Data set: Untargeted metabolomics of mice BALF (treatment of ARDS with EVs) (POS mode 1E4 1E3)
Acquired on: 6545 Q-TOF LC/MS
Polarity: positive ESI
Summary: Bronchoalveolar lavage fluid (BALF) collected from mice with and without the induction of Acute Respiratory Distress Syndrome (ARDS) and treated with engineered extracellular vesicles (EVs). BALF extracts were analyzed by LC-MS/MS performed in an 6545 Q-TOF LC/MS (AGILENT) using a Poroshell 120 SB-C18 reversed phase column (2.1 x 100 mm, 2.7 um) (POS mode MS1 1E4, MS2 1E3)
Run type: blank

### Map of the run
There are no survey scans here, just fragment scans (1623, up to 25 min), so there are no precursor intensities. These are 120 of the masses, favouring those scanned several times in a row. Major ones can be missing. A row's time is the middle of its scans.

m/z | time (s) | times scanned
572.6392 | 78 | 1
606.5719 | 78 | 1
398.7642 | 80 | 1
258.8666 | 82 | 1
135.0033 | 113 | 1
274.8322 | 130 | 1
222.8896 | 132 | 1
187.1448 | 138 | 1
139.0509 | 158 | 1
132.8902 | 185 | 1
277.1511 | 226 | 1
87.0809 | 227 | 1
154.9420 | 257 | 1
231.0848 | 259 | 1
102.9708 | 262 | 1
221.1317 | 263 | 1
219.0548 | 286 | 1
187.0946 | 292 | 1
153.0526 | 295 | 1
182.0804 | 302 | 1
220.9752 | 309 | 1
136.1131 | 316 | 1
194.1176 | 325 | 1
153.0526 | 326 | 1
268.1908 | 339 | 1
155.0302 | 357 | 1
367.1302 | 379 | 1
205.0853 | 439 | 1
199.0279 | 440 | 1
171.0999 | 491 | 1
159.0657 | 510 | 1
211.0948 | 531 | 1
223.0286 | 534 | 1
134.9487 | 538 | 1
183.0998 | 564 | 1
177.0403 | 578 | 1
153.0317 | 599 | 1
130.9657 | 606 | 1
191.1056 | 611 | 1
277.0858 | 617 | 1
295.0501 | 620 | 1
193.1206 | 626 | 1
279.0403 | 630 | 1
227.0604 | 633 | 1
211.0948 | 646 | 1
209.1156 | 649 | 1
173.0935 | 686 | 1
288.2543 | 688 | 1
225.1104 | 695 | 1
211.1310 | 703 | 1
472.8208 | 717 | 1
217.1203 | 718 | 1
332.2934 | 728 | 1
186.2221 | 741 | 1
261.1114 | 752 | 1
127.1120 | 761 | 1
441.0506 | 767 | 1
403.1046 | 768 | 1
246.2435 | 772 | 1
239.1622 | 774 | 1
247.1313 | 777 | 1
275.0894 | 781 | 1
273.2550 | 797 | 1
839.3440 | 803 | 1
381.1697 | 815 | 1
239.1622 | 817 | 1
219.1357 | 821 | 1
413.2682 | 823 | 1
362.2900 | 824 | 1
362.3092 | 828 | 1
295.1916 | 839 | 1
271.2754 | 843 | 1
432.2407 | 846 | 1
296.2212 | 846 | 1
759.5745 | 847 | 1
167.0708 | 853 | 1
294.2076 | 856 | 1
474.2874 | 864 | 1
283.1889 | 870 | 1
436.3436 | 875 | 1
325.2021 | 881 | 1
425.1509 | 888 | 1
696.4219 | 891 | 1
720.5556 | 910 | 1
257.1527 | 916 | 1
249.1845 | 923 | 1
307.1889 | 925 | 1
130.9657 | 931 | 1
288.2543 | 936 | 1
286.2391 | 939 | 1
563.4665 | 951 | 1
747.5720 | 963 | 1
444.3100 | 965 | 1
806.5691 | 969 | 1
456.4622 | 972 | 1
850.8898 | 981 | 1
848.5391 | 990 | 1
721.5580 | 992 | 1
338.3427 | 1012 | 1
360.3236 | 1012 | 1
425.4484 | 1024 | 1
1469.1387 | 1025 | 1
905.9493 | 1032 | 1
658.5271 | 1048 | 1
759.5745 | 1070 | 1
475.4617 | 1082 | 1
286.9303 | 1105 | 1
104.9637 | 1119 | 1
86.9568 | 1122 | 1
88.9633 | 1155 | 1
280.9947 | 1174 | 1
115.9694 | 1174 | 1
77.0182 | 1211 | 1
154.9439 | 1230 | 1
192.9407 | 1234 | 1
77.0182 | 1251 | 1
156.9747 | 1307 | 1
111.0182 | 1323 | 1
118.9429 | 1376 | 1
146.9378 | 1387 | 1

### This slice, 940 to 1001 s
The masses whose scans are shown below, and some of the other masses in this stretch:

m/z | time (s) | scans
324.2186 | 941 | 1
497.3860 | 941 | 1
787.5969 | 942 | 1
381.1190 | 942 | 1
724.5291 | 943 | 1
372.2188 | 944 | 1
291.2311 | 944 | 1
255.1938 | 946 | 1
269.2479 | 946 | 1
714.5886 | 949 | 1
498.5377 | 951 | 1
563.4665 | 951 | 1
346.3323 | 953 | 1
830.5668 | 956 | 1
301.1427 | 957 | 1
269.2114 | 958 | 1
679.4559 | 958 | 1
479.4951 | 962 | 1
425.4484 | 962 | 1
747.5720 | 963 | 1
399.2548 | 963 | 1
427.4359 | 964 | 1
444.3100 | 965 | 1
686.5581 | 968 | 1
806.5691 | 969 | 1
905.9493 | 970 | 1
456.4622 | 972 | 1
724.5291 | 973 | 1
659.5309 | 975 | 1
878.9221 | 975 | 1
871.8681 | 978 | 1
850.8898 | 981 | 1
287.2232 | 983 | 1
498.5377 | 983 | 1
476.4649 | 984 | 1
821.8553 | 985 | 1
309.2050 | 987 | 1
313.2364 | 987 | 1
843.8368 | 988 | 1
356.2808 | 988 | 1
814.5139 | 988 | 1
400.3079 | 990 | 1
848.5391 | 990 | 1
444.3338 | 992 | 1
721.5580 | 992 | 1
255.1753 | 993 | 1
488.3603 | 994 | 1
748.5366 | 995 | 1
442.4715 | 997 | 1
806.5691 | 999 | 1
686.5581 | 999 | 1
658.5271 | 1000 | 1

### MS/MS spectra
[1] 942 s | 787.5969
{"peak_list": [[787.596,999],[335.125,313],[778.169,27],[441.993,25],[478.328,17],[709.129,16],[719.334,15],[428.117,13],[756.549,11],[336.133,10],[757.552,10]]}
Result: Best ion formula, uncertain: C41H85N2NaO8P+. Another ion of the same compound would help confirm this.

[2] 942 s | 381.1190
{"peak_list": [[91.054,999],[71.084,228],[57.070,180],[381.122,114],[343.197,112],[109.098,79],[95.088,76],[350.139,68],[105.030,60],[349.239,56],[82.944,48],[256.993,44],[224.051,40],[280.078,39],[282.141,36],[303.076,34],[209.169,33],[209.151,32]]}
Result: No formula scored well. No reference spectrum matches.

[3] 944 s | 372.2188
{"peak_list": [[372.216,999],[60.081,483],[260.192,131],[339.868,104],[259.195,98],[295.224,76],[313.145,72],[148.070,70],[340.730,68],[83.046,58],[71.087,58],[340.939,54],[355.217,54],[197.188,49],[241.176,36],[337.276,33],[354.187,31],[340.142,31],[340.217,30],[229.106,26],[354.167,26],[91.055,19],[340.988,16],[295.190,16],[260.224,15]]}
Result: Precursor loses C3H9N to 313.145. No formula scored well. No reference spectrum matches.

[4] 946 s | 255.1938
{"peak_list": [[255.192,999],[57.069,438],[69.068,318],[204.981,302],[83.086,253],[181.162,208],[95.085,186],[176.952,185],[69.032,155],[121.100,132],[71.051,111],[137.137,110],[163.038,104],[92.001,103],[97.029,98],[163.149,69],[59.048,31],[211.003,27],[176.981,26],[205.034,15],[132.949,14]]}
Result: No formula scored well. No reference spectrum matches.

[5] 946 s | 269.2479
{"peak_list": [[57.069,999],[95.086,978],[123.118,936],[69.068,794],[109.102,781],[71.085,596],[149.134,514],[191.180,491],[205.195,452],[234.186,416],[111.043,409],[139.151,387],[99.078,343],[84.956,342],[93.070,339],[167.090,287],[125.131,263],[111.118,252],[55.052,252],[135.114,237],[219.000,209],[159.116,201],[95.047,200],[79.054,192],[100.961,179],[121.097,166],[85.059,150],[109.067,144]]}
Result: Ion formula C17H33O2+; adduct and structure open. (p = 0.95).
Peak assignments: 205.195 C15H25+; 191.180 C14H23+; 123.118 C9H15+ (loss of C8H18O2); 111.118 C8H15+ (loss of C9H18O2); 109.102 C8H13+ (loss of C9H20O2); 95.086 C7H11+ (loss of C10H22O2); 93.070 C7H9+; 79.054 C6H7+; 71.085 C5H11+ (loss of C12H22O2); 69.068 C5H9+; 57.069 C4H9+

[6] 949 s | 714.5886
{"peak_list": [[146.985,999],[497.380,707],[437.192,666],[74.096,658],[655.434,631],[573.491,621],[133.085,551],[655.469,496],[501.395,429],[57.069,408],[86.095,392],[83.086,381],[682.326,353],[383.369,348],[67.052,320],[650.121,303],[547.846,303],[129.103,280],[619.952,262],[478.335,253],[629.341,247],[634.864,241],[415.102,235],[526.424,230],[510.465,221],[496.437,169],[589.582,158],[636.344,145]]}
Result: No formula scored well. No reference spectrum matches.

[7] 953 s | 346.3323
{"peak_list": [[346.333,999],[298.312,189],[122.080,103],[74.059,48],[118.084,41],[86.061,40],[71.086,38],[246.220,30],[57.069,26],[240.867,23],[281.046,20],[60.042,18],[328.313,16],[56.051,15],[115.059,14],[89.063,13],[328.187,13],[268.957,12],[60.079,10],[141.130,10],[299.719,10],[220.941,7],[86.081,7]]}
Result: Ion formula C20H44NO3+; adduct and structure open. (p = 0.98).
Peak assignments: 346.333 C20H44NO3+ (precursor); 298.312 C19H40NO+ (loss of CH4O2); 122.080 C4H12NO3+; 86.061 C4H8NO+; 74.059 C3H8NO+; 71.086 C5H11+; 57.069 C4H9+; 56.051 C3H6N+
Possible structures for C20H44NO3 [M]+ (probability): CCCCCCCCCCCCCCCC[N+](O)(CCO)CCO (in silico) (0.16); CCCCCCCCCCCCCCCC[N+](CO)(CO)CCO (in silico) (0.03); not listed (0.81)

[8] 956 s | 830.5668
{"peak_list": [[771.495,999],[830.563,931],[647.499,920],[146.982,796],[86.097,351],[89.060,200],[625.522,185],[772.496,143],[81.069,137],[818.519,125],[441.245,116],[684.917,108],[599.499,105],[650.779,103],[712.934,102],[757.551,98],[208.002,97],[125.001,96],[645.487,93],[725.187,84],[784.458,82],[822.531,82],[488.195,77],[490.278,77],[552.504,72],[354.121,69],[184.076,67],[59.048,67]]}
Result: Best ion formula, uncertain: C46H82NNaO8P+. (p = 0.56).
Peak assignments: 830.563 C46H82NNaO8P+ (precursor); 771.495 C43H73NaO8P+ (loss of C3H9N); 184.076 C12H10NO+; 146.982 C2H5NaO4P+; 86.097 C5H12N+; 59.048 C3H7O+

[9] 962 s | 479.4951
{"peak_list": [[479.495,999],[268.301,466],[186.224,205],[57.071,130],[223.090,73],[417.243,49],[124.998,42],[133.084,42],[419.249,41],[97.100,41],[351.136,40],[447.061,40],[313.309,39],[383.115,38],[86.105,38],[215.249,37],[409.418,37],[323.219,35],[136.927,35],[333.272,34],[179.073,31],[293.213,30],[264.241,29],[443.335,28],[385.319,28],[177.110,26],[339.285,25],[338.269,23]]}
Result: No formula scored well. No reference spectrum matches.

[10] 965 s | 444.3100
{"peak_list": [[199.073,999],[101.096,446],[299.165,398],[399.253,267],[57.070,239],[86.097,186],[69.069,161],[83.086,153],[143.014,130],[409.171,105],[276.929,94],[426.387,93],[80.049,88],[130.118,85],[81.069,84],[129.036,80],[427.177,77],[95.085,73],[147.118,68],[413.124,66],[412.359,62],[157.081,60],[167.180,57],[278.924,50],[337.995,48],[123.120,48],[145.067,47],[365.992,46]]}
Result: Likely formula C20H43O7P ([M+NH4]+, ion C20H47NO7P+). (p = 0.81).
Peak assignments: 399.253 C18H40O7P+ (loss of C2H7N); 167.180 C12H23+; 147.118 C11H15+; 101.096 C6H13O+; 95.085 C7H11+; 83.086 C6H11+; 81.069 C6H9+; 69.069 C5H9+; 57.070 C4H9+

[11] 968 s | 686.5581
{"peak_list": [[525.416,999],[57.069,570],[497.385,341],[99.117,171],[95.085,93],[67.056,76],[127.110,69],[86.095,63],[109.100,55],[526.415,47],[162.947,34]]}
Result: Likely formula C39H72O8 ([M+NH4]+, ion C39H76NO8+). (p = 0.97).
Peak assignments: 526.415 C30H56NO6+ (loss of C9H20O2); 525.416 C31H57O6+ (loss of C8H19NO2); 497.385 C29H53O6+ (loss of C10H23NO2); 127.110 C8H15O+; 109.100 C8H13+; 99.117 C7H15+; 95.085 C7H11+; 67.056 C5H7+; 57.069 C4H9+
Possible structures for C39H72O8 [M+NH4]+ (probability): CCCCCCCCCC(=O)OCC(COC(=O)C(CC)CCCC)(COC(=O)C(CC)CCCC)COC(=O)C(CC)CCCC (in silico) (0.13); not listed (0.87)

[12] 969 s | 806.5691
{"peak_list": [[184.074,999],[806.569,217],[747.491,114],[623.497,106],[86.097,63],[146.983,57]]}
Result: Likely formula C46H80NO8P ([M+H]+, ion C46H81NO8P+). (p = 0.89). Class: Glycerophospholipids.
Peak assignments: 806.569 C46H81NO8P+ (precursor); 747.491 C43H72O8P+ (loss of C3H9N); 146.983 C4H4O4P+; 86.097 C5H12N+

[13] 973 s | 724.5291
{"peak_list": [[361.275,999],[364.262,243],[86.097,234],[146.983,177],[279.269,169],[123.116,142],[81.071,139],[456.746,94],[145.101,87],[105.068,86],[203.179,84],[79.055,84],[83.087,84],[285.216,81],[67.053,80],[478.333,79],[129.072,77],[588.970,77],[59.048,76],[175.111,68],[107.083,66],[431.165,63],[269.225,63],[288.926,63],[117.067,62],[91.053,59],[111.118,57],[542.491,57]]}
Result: Likely formula C41H74NO7P ([M+H]+, ion C41H75NO7P+). (p = 0.99).
Peak assignments: 542.491 C36H64NO2+ (loss of C5H11O5P); 478.333 C24H49NO6P+; 361.275 C23H37O3+; 279.269 C19H35O+; 269.225 C20H29+; 203.179 C15H23+; 175.111 C12H15O+; 146.983 C4H4O4P+; 145.101 C11H13+; 123.116 C9H15+; 111.118 C8H15+; 91.053 C7H7+; 86.097 C5H12N+; 83.087 C6H11+; 81.071 C6H9+; 79.055 C6H7+; 67.053 C5H7+; 59.048 C3H7O+

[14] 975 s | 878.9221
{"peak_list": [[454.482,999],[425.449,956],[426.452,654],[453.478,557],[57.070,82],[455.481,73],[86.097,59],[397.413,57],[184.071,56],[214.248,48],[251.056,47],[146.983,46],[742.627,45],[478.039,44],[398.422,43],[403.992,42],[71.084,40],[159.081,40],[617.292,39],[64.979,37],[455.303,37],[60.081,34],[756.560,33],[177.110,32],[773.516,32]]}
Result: No formula scored well. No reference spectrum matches.

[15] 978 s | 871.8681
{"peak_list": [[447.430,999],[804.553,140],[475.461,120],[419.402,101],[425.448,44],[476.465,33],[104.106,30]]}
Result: [2M+Na]+ of C27H56N2O; a weak lead is 1-dodecyl-3-tetradecylurea, CCCCCCCCCCCCCCNC(=O)NCCCCCCCCCCCC or something close to it. Another ion of the same compound would help confirm this. (p = 0.62).
Peak assignments: 425.448 C27H57N2O+; 419.402 C27H51N2O+

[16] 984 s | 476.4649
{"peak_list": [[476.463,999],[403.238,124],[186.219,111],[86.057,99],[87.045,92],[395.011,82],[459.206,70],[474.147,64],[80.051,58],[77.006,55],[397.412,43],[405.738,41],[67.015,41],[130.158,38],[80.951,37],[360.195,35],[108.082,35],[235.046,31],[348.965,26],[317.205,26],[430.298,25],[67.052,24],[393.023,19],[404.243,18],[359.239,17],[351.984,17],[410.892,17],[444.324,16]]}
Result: No formula scored well. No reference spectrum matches.

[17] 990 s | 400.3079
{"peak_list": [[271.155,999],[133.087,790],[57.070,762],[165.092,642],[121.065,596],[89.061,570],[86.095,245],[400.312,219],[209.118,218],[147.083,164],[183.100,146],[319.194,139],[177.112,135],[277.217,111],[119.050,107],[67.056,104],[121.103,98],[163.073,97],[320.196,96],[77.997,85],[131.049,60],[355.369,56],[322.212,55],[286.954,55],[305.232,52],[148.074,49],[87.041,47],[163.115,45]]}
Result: Ion formula C22H42NO5+; adduct and structure open. (p = 1.00).
Peak assignments: 305.232 C16H33O5+ (loss of C6H9N); 271.155 C14H23O5+ (loss of C8H19N); 209.118 C12H17O3+; 165.092 C10H13O2+; 131.049 C9H7O+; 121.065 C8H9O+; 119.050 C8H7O+; 67.056 C5H7+; 57.070 C4H9+

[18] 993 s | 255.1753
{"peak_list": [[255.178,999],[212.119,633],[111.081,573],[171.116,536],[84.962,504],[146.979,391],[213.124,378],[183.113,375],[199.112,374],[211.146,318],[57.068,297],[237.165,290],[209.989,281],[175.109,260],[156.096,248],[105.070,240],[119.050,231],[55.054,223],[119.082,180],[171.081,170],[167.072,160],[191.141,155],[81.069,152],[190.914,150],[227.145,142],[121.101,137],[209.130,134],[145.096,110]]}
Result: Precursor loses H2O to 237.165, C2H4 to 227.145, C4H8 to 199.112. Candidate ion formulas, none certain: C18H23O+ 0.86. Assuming C18H23O+: peaks explained: 237.165 C18H21+, 227.145 C16H19O+, 211.146 C16H19+, 199.112 C14H15O+, 171.116 C13H15+, 171.081 C12H11O+, 121.101 C9H13+, 119.050 C8H7O+, 111.081 C7H11O+, 105.070 C8H9+, 81.069 C6H9+, 55.054 C4H7+. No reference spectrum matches.

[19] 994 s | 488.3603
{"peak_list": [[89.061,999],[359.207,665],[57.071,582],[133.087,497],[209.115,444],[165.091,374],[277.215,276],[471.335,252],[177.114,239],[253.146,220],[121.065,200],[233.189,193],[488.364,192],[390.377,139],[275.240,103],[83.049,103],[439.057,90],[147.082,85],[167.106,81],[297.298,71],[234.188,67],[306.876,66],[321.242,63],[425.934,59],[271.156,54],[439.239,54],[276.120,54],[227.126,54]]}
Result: Ion formula C26H50NO7+; adduct and structure open. (p = 1.00). Class: Benzene and substituted derivatives.
Peak assignments: 471.335 C26H47O7+ (loss of NH3); 359.207 C18H31O7+ (loss of C8H19N); 271.156 C14H23O5+; 233.189 C16H25O+; 227.126 C12H19O4+; 209.115 C12H17O3+; 167.106 C10H15O2+; 165.091 C10H13O2+; 147.082 C10H11O+; 121.065 C8H9O+; 83.049 C5H7O+; 57.071 C4H9+

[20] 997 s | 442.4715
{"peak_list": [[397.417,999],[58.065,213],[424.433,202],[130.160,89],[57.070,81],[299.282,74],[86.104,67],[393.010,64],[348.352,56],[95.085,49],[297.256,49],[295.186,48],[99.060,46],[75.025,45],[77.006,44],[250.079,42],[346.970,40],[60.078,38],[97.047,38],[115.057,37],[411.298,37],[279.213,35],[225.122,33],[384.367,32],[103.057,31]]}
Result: No formula scored well. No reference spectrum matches.

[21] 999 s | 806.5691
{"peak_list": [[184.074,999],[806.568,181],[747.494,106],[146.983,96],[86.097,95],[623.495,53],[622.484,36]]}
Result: Likely formula C46H80NO8P ([M+H]+, ion C46H81NO8P+). (p = 0.90).
Peak assignments: 806.568 C46H81NO8P+ (precursor); 747.494 C43H72O8P+ (loss of C3H9N); 146.983 C4H4O4P+; 86.097 C5H12N+

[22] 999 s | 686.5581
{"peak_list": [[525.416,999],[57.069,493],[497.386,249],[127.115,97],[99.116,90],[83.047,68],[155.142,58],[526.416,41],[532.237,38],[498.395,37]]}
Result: Likely formula C39H72O8 ([M+NH4]+, ion C39H76NO8+). (p = 0.98).
Peak assignments: 526.416 C30H56NO6+ (loss of C9H20O2); 525.416 C31H57O6+ (loss of C8H19NO2); 497.386 C29H53O6+ (loss of C10H23NO2); 155.142 C10H19O+; 99.116 C7H15+; 57.069 C4H9+
Possible structures for C39H72O8 [M+NH4]+ (probability): CCCCCCCCCC(=O)OCC(COC(=O)C(CC)CCCC)(COC(=O)C(CC)CCCC)COC(=O)C(CC)CCCC (in silico) (0.13); not listed (0.87)

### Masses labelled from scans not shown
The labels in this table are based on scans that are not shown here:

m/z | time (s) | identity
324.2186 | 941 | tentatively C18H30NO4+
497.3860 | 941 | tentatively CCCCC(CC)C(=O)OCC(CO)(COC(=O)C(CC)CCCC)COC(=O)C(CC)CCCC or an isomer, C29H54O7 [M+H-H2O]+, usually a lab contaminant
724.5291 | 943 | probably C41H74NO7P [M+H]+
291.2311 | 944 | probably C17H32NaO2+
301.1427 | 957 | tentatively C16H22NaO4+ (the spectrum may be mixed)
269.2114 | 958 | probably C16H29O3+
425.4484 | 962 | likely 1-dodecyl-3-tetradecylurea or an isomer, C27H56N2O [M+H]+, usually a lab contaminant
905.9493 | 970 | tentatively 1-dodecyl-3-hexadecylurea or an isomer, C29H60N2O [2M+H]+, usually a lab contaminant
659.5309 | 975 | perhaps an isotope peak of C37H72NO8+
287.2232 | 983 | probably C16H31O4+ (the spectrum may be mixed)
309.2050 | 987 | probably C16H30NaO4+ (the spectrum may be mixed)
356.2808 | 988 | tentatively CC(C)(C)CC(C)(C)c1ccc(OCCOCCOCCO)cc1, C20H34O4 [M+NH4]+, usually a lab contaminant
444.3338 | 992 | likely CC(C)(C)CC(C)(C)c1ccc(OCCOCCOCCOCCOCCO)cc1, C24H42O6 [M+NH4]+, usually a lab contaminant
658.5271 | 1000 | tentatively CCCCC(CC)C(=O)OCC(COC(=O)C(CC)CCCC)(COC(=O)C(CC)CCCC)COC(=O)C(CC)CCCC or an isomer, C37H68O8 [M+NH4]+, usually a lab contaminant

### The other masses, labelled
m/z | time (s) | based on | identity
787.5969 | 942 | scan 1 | tentatively C41H85N2NaO8P+
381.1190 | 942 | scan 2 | unknown
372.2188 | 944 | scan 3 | unknown
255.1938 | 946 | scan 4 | unknown
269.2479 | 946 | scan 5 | C17H33O2+
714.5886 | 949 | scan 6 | unknown
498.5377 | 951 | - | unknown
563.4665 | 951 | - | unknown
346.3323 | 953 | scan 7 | C20H44NO3+
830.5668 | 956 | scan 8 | tentatively C46H82NNaO8P+
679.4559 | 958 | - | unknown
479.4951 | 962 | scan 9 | unknown
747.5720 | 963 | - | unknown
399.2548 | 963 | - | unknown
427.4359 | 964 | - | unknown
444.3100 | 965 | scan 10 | probably C20H43O7P [M+NH4]+
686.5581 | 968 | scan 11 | probably C39H72O8 [M+NH4]+
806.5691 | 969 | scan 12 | probably C46H80NO8P [M+H]+
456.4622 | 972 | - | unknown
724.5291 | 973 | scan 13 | probably C41H74NO7P [M+H]+
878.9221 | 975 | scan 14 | unknown
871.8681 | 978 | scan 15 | tentatively 1-dodecyl-3-tetradecylurea or an isomer, C27H56N2O [2M+Na]+, usually a lab contaminant
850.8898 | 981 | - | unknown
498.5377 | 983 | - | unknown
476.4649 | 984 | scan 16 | unknown
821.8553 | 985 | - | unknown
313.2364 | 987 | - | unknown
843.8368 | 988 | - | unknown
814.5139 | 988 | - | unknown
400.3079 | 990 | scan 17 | C22H42NO5+, in a PEG-type series, so probably a contaminant
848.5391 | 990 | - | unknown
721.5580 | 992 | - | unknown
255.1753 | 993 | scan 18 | unknown
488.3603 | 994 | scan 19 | C26H50NO7+, in a PEG-type series, so probably a contaminant
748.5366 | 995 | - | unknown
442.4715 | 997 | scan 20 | unknown
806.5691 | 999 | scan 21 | probably C46H80NO8P [M+H]+
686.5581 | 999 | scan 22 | probably C39H72O8 [M+NH4]+